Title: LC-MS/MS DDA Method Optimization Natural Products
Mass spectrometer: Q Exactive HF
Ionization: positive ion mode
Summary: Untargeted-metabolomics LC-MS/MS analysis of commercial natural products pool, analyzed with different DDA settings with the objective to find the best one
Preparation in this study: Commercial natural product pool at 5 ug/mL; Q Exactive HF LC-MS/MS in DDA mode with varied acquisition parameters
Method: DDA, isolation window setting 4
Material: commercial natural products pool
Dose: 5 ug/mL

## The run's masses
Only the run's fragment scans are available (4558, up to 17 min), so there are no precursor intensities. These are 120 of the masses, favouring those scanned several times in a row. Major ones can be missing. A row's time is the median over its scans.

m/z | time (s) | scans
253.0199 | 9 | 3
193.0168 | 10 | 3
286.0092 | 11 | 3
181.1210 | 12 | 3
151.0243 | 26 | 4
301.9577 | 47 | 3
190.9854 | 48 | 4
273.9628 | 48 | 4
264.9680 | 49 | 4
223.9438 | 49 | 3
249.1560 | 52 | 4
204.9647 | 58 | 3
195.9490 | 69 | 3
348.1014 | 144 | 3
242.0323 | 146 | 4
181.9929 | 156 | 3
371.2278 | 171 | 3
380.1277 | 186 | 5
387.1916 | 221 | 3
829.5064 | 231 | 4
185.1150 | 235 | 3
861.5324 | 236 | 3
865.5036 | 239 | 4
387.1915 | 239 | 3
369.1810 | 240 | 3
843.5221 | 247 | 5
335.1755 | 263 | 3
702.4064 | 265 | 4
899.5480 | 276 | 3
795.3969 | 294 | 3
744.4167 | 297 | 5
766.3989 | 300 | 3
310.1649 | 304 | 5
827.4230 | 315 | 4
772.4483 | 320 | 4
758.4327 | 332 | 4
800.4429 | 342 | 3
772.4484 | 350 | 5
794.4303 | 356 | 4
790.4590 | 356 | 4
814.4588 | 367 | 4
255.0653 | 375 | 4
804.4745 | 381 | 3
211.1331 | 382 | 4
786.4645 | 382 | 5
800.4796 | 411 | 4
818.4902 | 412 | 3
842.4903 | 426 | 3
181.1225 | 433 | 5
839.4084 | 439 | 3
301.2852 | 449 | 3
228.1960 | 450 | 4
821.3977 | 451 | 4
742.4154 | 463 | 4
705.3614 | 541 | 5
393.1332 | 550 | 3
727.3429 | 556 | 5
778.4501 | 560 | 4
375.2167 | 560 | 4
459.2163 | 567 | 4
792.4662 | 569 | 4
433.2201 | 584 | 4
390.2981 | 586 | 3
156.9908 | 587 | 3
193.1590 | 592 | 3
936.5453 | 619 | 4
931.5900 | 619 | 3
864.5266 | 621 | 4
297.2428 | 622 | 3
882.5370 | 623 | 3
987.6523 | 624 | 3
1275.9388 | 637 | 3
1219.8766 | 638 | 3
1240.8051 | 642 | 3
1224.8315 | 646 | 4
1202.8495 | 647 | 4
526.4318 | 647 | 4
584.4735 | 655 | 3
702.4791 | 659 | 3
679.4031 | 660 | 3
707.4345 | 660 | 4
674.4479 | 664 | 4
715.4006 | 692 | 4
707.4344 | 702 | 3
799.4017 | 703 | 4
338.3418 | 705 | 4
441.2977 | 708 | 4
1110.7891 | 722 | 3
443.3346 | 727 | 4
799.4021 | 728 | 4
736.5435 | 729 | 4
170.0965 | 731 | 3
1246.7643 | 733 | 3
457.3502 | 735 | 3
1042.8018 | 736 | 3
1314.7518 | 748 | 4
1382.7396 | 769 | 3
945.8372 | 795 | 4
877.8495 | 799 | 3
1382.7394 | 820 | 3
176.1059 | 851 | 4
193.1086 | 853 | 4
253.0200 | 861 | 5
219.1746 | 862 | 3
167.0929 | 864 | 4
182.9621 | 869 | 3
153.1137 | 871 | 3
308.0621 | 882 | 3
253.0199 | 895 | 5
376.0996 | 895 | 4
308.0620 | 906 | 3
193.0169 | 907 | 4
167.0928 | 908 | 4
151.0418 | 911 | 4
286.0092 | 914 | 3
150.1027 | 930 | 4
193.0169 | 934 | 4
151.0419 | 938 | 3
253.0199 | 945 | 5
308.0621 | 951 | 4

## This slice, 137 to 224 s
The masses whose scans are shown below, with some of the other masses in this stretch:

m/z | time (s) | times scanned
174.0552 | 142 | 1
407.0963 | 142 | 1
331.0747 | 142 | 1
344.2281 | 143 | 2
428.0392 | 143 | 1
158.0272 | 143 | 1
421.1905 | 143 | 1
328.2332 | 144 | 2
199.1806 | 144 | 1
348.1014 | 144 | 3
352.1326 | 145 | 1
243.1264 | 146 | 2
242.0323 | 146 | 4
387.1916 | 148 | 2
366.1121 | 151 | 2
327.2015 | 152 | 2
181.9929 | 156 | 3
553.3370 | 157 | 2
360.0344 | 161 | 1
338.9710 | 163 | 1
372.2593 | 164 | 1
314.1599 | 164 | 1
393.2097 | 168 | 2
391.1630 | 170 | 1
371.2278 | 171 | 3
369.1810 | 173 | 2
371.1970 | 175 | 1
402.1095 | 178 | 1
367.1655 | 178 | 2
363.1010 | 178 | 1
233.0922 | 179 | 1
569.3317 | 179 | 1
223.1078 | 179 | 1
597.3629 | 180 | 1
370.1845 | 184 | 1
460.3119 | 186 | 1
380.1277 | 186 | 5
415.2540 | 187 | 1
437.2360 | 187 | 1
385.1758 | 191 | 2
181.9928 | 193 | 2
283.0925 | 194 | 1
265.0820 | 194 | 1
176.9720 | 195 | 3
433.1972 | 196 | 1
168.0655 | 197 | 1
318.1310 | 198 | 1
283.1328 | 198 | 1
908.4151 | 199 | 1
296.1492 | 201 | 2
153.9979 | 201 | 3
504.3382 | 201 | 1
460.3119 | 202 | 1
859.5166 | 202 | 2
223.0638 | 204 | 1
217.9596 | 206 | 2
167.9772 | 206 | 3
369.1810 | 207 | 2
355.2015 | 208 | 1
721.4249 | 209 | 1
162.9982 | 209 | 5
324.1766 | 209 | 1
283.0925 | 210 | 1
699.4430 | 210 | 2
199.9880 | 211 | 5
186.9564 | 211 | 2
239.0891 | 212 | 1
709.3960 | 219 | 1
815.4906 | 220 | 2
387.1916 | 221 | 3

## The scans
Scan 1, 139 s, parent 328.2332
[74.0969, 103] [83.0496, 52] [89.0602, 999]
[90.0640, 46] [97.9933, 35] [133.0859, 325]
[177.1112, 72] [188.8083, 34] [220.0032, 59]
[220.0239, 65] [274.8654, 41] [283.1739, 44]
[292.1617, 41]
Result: Likely formula C14H30O7 ([M+NH4]+, ion C14H34NO7+). Class: Organooxygen compounds.
Peaks: 83.0496 = C5H7O+; 89.0602 = C4H9O2+; 133.0859 = C6H13O3+
Chance of each structure for C14H30O7 [M+NH4]+: CCOCCOCCOCCOCCOCCOCCO, p=48%; CCC(O)COCCOCCOCCOCCOCCO, p=3%; not listed, p=49%

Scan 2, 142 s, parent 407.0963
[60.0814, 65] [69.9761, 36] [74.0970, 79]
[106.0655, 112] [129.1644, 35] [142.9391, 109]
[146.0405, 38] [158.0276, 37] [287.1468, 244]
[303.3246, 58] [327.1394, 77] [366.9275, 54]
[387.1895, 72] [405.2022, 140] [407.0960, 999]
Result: Precursor loses SO3 to 327.1394. Low-mass fragments fit 129.1644 C9H21+, 106.0655 C7H8N+, 74.0970 C4H12N+. No confident formula. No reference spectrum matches.

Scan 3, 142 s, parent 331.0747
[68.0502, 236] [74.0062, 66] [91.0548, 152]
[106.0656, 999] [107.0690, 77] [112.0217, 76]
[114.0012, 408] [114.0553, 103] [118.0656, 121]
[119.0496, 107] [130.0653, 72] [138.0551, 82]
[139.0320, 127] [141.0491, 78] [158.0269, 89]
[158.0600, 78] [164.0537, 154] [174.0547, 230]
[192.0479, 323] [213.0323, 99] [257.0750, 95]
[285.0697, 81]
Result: Likely formula C16H14N2O4S ([M+H]+, ion C16H15N2O4S+).
Peaks: 68.0502 = C4H6N+; 74.0062 = C2H4NS+; 91.0548 = C7H7+; 106.0656 = C7H8N+; 112.0217 = C5H6NS+; 114.0012 = C4H4NOS+; 114.0553 = C5H8NO2+; 118.0656 = C8H8N+; 119.0496 = C8H7O+; 130.0653 = C9H8N+; 138.0551 = C7H8NO2+; 139.0320 = C6H7N2S+; 141.0491 = C6H9N2S+; 158.0269 = C6H8NO2S+; 158.0600 = C10H8NO+; 164.0537 = C9H10NS+; 174.0547 = C10H8NO2+; 192.0479 = C10H10NOS+; 213.0323 = C8H9N2O3S+; 257.0750 = C14H13N2OS+ (C2H2O3 lost); 285.0697 = C15H13N2O2S+ (CH2O2 lost)

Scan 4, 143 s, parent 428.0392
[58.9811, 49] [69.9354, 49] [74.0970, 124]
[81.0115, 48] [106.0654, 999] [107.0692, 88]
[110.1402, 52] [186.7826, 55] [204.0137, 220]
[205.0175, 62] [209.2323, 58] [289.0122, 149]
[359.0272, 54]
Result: Low-mass fragments fit 106.0654 C7H8N+, 74.0970 C4H12N+. Candidate ion formulas, none certain: C15H14N3O10S+ 0.36. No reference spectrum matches.

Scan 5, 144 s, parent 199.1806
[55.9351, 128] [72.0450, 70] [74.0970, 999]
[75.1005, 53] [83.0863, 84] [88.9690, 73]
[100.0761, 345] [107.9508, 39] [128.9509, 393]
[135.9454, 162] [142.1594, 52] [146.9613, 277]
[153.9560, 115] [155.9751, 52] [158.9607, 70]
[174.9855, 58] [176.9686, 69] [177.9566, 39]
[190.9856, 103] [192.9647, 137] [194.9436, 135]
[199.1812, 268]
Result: Likely formula C11H22N2O ([M+H]+, ion C11H23N2O+).

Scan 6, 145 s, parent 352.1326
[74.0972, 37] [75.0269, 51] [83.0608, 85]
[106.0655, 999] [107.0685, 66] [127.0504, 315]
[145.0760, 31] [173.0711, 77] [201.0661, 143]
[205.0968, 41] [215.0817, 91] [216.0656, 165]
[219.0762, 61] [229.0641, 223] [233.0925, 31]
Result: Ion C16H22N3O4S+; neutral C16H21N3O4S, RDBE 8; structure open.
Peaks: 75.0269 = C3H7S+; 83.0608 = C4H7N2+; 106.0655 = C7H8N+; 127.0504 = C5H7N2O2+; 173.0711 = C10H9N2O+; 201.0661 = C11H9N2O2+; 205.0968 = C11H13N2O2+; 215.0817 = C12H11N2O2+; 216.0656 = C12H10NO3+; 219.0762 = C11H11N2O3+; 229.0641 = C9H13N2O3S+

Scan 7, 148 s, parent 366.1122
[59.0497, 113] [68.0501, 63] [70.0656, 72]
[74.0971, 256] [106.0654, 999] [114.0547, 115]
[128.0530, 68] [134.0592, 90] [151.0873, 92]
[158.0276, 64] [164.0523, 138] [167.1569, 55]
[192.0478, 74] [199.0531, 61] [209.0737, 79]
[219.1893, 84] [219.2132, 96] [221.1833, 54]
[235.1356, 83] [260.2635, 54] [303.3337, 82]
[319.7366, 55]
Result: Likely formula C16H19N3O5S ([M+H]+, ion C16H20N3O5S+). Class: Carboxylic acids and derivatives.
Peaks: 59.0497 = C3H7O+; 68.0501 = C4H6N+; 70.0656 = C4H8N+; 74.0971 = C4H12N+; 106.0654 = C7H8N+; 114.0547 = C5H8NO2+; 128.0530 = C6H10NS+; 151.0873 = C8H11N2O+; 158.0276 = C6H8NO2S+; 164.0523 = C9H10NS+; 192.0478 = C10H10NOS+; 199.0531 = C8H11N2O2S+; 209.0737 = C10H13N2OS+
Chance of each structure for C16H19N3O5S [M+H]+: CC1=C(C(=O)O)NC(C(NC(=O)C(N)c2ccccc2)C(=O)O)SC1, p=24%; CC1CSC2C(NC(=O)C(N)c3ccccc3)C(=O)N2C1(O)C(=O)O, p=4%; not listed, p=72%

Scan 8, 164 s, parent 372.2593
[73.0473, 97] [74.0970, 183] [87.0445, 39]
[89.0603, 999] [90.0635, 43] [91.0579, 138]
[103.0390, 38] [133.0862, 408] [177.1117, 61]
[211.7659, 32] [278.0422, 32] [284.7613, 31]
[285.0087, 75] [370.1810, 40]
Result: Likely formula C16H34O8 ([M+NH4]+, ion C16H38NO8+). Class: Organooxygen compounds.
Peaks: 89.0603 = C4H9O2+; 133.0862 = C6H13O3+; 177.1117 = C8H17O4+
Chance of each structure for C16H34O8 [M+NH4]+: CCOCCOCCOCCOCCOCCOCCOCCO, p=19%; CC(C)(C)OOCCOCCOCCOCCOCCOCCO (in silico), p=9%; not listed, p=72%

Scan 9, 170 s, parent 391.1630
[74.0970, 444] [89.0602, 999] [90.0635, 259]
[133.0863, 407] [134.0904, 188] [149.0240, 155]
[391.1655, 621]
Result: Likely formula C21H24N2O4 ([M+Na]+, ion C21H24N2NaO4+). This ion alone may not settle the call.
Peaks: 74.0970 = C4H12N+; 149.0240 = C8H5O3+; 391.1655 = C21H24N2NaO4+ (precursor)

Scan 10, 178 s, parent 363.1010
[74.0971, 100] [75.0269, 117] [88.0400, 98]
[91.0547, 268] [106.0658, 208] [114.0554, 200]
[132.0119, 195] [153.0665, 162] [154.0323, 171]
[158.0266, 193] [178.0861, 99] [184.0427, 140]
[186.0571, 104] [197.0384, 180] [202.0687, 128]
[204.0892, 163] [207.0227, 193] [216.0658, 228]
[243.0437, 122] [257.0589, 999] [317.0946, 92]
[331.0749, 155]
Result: Likely formula C17H18N2O5S ([M+H]+, ion C17H19N2O5S+).
Peaks: 74.0971 = C4H12N+; 75.0269 = C3H7S+; 88.0400 = C3H6NO2+; 91.0547 = C7H7+; 106.0658 = C7H8N+; 114.0554 = C5H8NO2+; 132.0119 = C4H6NO2S+; 153.0665 = C7H9N2O2+; 154.0323 = C7H8NOS+; 158.0266 = C6H8NO2S+; 178.0861 = C10H12NO2+; 184.0427 = C8H10NO2S+; 202.0687 = C12H12NS+; 204.0892 = C11H12N2O2+•; 207.0227 = C9H7N2O2S+; 216.0658 = C12H10NO3+; 243.0437 = C9H11N2O4S+; 257.0589 = C10H13N2O4S+; 331.0749 = C16H15N2O4S+ (CH4O lost)

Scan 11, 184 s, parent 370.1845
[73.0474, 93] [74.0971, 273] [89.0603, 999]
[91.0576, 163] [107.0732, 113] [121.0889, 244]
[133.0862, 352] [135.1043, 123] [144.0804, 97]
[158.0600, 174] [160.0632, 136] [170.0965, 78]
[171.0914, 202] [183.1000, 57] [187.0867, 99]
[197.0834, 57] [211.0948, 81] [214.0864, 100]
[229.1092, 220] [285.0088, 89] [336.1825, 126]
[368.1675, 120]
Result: Ion formula probably C21H25N2O4+. The selected precursor is its M+1 isotope peak.

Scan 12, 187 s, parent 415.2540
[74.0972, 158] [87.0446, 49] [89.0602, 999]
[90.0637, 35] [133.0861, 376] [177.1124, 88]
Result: Best structure, with high confidence: Nonaethylene glycol, OCCOCCOCCOCCOCCOCCOCCOCCOCCO (C18H38O10, [M+H]+). Class: Organooxygen compounds.
Peaks: 87.0446 = C4H7O2+; 89.0602 = C4H9O2+ (*CCOCCO); 133.0861 = C6H13O3+ (*CCOCCOCCO); 177.1124 = C8H17O4+ (*CCOCCOCCOCCO)
Chance of each structure for C18H38O10 [M+H]+: Nonaethylene glycol, OCCOCCOCCOCCOCCOCCOCCOCCOCCO, p=90%; not listed, p=10%

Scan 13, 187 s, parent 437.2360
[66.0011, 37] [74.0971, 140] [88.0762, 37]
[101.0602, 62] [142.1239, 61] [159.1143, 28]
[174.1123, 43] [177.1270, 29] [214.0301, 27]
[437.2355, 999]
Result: Appears at about the same time as scan 12, and the two masses fit one molecule, C18H38O10, as [M+H]+ there and [M+Na]+ here. So this ion is probably C18H38NaO10+.

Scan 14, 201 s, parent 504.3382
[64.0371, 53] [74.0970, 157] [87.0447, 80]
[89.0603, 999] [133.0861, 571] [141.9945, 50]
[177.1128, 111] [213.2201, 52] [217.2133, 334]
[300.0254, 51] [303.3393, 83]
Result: Likely formula C22H46O11 ([M+NH4]+, ion C22H50NO11+). Class: Organooxygen compounds.
Peaks: 87.0447 = C4H7O2+; 89.0603 = C4H9O2+; 133.0861 = C6H13O3+; 177.1128 = C8H17O4+
Chance of each structure for C22H46O11 [M+NH4]+: CCOCCOCCOCCOCCOCCOCCOCCOCCOCCOCCO, p=50%; CCC(O)COCCOCCOCCOCCOCCOCCOCCOCCOCCO, p=4%; not listed, p=46%

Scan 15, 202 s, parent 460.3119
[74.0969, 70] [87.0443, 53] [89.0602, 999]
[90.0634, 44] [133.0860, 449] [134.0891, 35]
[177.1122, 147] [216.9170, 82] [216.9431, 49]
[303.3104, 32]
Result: Likely formula C20H42O10 ([M+NH4]+, ion C20H46NO10+). Class: Organooxygen compounds.
Peaks: 87.0443 = C4H7O2+; 89.0602 = C4H9O2+; 133.0860 = C6H13O3+; 177.1122 = C8H17O4+
Chance of each structure for C20H42O10 [M+NH4]+: OCCOCCOCCOCCOCCCCOCCOCCOCCOCCO, p=48%; PEG-10EO, CCOCCOCCOCCOCCOCCOCCOCCOCCOCCO, p=8%; not listed, p=44%

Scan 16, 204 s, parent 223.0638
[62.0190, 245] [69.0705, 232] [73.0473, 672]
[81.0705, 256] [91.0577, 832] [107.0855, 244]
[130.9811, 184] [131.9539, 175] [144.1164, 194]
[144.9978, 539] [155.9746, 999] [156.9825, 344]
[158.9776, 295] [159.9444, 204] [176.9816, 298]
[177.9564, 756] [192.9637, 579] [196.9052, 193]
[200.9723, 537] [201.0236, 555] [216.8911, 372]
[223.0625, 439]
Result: Reads as inorganic or metal-containing ion. This scan alone may not settle the call.

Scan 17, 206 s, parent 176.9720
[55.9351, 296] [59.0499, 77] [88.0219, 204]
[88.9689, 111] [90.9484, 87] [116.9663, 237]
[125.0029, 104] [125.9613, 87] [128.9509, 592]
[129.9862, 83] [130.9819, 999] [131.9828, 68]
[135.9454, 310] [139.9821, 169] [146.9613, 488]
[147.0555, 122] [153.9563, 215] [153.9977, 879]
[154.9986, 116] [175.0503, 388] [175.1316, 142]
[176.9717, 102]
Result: Reads as inorganic or metal-containing ion. This scan alone may not settle the call.

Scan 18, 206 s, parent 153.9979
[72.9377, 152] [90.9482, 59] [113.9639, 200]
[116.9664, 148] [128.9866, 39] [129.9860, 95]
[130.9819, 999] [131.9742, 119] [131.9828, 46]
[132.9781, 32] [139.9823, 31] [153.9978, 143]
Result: Reads as inorganic or metal-containing ion.

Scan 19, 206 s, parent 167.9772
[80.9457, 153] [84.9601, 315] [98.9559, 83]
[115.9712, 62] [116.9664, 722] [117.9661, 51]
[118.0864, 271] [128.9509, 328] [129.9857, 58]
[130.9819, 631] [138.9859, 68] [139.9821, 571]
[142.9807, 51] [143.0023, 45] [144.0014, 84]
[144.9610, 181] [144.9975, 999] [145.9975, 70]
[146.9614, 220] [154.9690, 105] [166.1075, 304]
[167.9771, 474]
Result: Reads as inorganic or metal-containing ion.

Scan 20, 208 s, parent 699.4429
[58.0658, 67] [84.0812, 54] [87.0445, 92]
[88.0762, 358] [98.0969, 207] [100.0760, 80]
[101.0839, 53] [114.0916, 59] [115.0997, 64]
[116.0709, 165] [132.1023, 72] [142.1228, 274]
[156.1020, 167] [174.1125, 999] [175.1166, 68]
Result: [M+H]+ of C36H62N2O11; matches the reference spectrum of COC1C(O)CC(=O)OC(C)CC=CC=CC(OC2CCC(N(C)C)C(C)O2)C(C)CC(CC=O)C1OC1OC(C)C(O)C(N(C)C)C1O.
Peaks: 84.0812 = C5H10N+; 88.0762 = C4H10NO+; 98.0969 = C6H12N+; 100.0760 = C5H10NO+; 114.0916 = C6H12NO+; 116.0709 = C5H10NO2+; 132.1023 = C6H14NO2+; 142.1228 = C8H16NO+ (*C1CCC(N(C)C)C(C)O1); 156.1020 = C8H14NO2+; 174.1125 = C8H16NO3+ (*C1OC(C)C(O)C(N(C)C)C1O)

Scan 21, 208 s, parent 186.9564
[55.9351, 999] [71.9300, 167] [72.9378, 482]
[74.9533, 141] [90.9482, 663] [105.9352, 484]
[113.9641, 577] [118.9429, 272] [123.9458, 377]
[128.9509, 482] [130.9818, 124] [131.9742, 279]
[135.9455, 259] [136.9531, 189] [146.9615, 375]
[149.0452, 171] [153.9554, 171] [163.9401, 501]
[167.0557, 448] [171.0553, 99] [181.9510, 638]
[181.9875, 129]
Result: Reads as inorganic or metal-containing ion.

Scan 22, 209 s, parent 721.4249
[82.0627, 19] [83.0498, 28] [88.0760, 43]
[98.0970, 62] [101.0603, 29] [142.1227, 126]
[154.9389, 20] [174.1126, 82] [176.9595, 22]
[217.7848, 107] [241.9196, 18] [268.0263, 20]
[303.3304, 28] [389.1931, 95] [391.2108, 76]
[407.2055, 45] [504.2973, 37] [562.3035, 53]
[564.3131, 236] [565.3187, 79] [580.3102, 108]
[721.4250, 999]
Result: Elutes with scan 20, and together they fit one molecule, C36H62N2O11, as [M+H]+ there and [M+Na]+ here. That would make the ion C36H62N2NaO11+.
Peaks: 82.0627 = C3H9NNa+; 83.0498 = C5H7O+; 88.0760 = C4H10NO+; 98.0970 = C6H12N+; 101.0603 = C5H9O2+; 142.1227 = C8H16NO+; 174.1126 = C8H16NO3+; 391.2108 = C20H32NaO6+; 407.2055 = C20H32NaO7+; 504.2973 = C28H42NO7+; 580.3102 = C28H47NNaO10+; 721.4250 = C36H62N2NaO11+ (precursor)

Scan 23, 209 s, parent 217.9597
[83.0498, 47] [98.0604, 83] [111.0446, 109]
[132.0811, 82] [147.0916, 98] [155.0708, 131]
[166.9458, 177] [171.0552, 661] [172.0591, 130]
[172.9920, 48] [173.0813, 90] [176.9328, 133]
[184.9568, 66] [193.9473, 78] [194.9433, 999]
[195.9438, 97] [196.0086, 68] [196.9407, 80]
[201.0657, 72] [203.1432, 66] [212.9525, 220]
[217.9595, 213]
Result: Reads as inorganic or metal-containing ion. This scan alone may not settle the call.

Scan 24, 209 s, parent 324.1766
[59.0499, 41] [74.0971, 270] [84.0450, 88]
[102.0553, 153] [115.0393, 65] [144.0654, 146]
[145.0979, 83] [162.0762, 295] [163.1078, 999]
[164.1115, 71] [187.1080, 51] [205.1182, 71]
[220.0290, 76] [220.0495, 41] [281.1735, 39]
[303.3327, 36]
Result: Likely formula C12H25N3O7 ([M+H]+, ion C12H26N3O7+). Class: Organooxygen compounds.
Peaks: 59.0499 = C3H7O+; 74.0971 = C4H12N+; 84.0450 = C4H6NO+; 102.0553 = C4H8NO2+; 115.0393 = C5H7O3+; 144.0654 = C6H10NO3+; 145.0979 = C6H13N2O2+; 162.0762 = C6H12NO4+; 163.1078 = C6H15N2O3+; 187.1080 = C8H15N2O3+; 205.1182 = C8H17N2O4+
Chance of each structure for C12H25N3O7 [M+H]+: 4-O-(6-Amino-6-deoxy-glucopyranosyl)-2-deoxy-streptamine, NCC1OC(OC2C(N)CC(N)C(O)C2O)C(O)C(O)C1O, p=27%; Paromamine, NC1CC(N)C(OC2OC(CO)C(O)C(O)C2N)C(O)C1O, p=21%; Tobramycin, fragment AB or degraded, NC1CC(N)C(OC2OC(CO)C(O)C(N)C2O)C(O)C1O, p=10%; not listed, p=42%

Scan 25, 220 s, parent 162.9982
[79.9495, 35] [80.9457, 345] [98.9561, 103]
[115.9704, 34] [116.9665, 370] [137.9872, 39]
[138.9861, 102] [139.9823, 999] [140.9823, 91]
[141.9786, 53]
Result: Reads as inorganic or metal-containing ion.

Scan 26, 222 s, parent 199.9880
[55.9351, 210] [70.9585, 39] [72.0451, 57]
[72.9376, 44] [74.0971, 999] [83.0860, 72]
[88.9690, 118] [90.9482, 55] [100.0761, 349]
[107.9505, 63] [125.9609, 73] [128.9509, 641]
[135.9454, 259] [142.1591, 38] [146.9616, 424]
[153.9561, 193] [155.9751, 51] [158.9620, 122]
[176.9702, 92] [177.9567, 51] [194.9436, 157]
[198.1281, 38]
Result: Reads as inorganic or metal-containing ion.

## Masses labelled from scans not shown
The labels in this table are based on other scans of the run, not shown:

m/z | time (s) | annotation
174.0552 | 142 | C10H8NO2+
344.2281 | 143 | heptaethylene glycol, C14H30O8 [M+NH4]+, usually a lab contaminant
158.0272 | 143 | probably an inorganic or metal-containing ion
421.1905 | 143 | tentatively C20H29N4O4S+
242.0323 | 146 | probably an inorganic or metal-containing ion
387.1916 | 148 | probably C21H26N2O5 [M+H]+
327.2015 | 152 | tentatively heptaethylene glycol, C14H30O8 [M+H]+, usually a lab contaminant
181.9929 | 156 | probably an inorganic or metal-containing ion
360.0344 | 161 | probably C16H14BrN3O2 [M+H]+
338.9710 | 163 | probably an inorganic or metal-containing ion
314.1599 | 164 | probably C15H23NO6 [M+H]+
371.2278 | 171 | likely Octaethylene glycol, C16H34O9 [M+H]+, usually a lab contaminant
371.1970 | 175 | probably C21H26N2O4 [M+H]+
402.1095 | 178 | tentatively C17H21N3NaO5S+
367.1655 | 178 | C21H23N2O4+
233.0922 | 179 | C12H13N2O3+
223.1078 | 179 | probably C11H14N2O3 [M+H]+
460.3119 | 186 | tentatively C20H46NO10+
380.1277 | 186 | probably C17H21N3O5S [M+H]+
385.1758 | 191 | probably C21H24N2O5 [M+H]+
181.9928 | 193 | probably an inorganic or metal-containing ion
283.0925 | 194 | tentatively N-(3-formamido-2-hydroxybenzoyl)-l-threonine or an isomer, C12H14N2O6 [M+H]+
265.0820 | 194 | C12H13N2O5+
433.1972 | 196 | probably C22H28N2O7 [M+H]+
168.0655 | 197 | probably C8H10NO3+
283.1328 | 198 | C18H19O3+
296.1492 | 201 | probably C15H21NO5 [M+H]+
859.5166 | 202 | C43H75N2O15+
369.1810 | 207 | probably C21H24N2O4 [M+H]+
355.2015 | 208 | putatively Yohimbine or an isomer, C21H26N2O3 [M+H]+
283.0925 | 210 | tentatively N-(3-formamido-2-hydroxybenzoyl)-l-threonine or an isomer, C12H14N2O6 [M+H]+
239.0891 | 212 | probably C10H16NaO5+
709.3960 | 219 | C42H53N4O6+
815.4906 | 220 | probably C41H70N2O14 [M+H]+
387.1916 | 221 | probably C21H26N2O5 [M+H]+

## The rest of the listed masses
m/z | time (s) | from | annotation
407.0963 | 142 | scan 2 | unknown
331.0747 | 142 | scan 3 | probably C16H14N2O4S [M+H]+
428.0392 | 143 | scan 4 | unknown
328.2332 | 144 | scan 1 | probably C14H30O7 [M+NH4]+
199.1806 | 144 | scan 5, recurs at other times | probably C11H22N2O [M+H]+ (perhaps background, or a peak's tail)
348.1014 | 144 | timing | probably [M+NH4]+ of the molecule that gives 331.0747 (C16H14N2O4S)
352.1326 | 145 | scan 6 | C16H22N3O4S+
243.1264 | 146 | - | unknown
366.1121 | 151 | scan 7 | probably C16H19N3O5S [M+H]+
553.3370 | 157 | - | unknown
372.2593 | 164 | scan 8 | probably C16H34O8 [M+NH4]+
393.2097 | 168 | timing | probably [M+Na]+ of the molecule that gives 371.2278 (likely Octaethylene glycol), usually a lab contaminant
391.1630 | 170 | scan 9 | probably C21H24N2O4 [M+Na]+
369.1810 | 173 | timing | probably [M+H]+ of the molecule that gives 391.1630 (C21H24N2O4)
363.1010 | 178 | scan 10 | probably C17H18N2O5S [M+H]+
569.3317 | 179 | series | likely a PEG-type polymer or detergent, in a series with steps of C2H4O
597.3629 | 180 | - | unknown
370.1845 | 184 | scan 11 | perhaps an isotope peak of C21H25N2O4+
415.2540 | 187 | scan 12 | Nonaethylene glycol, C18H38O10 [M+H]+, usually a lab contaminant
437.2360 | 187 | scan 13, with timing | probably [M+Na]+ of the molecule that gives 415.2540 (Nonaethylene glycol), usually a lab contaminant
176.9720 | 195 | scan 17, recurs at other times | probably an inorganic or metal-containing ion (perhaps background, or a peak's tail)
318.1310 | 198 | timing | probably [M+Na]+ of the molecule that gives 296.1492 (C15H21NO5)
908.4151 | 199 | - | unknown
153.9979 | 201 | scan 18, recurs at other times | probably an inorganic or metal-containing ion (perhaps background, or a peak's tail)
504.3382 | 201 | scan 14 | probably C22H46O11 [M+NH4]+
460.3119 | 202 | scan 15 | probably C20H42O10 [M+NH4]+
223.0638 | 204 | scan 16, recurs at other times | probably an inorganic or metal-containing ion (perhaps background, or a peak's tail)
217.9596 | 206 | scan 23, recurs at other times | probably an inorganic or metal-containing ion (perhaps background, or a peak's tail)
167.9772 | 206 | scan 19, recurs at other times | probably an inorganic or metal-containing ion (perhaps background, or a peak's tail)
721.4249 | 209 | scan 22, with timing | probably [M+Na]+ of the molecule that gives 699.4430 (C36H62N2O11)
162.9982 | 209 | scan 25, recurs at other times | probably an inorganic or metal-containing ion (perhaps background, or a peak's tail)
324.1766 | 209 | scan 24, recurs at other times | probably C12H25N3O7 [M+H]+ (perhaps background, or a peak's tail)
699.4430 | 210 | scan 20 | putatively COC1C(O)CC(=O)OC(C)CC=CC=CC(OC2CCC(N(C)C)C(C)O2)C(C)CC(CC=O)C1OC1OC(C)C(O)C(N(C)C)C1O, C36H62N2O11 [M+H]+
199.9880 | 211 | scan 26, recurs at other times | probably an inorganic or metal-containing ion (perhaps background, or a peak's tail)
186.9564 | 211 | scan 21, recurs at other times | probably an inorganic or metal-containing ion (perhaps background, or a peak's tail)

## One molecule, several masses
- At 142 s, 2 masses probably come from one molecule, C16H14N2O4S: 331.0747 [M+H]+ and 348.1014 [M+NH4]+.
- At 170 s, 2 masses probably come from one molecule, C21H24N2O4: 391.1630 [M+Na]+ and 369.1810 [M+H]+.
- At 171 s, 2 masses probably come from one molecule, likely Octaethylene glycol (C16H34O9), usually a lab contaminant: 371.2278 [M+H]+ and 393.2097 [M+Na]+.
- At 187 s, 2 masses probably come from one molecule, Nonaethylene glycol (C18H38O10), usually a lab contaminant: 415.2540 [M+H]+ and 437.2360 [M+Na]+.
- At 201 s, 2 masses probably come from one molecule, C15H21NO5: 296.1492 [M+H]+ and 318.1310 [M+Na]+.
- At 210 s, 2 masses probably come from one molecule, putatively COC1C(O)CC(=O)OC(C)CC=CC=CC(OC2CCC(N(C)C)C(C)O2)C(C)CC(CC=O)C1OC1OC(C)C(O)C(N(C)C)C1O (C36H62N2O11): 699.4430 [M+H]+ and 721.4249 [M+Na]+.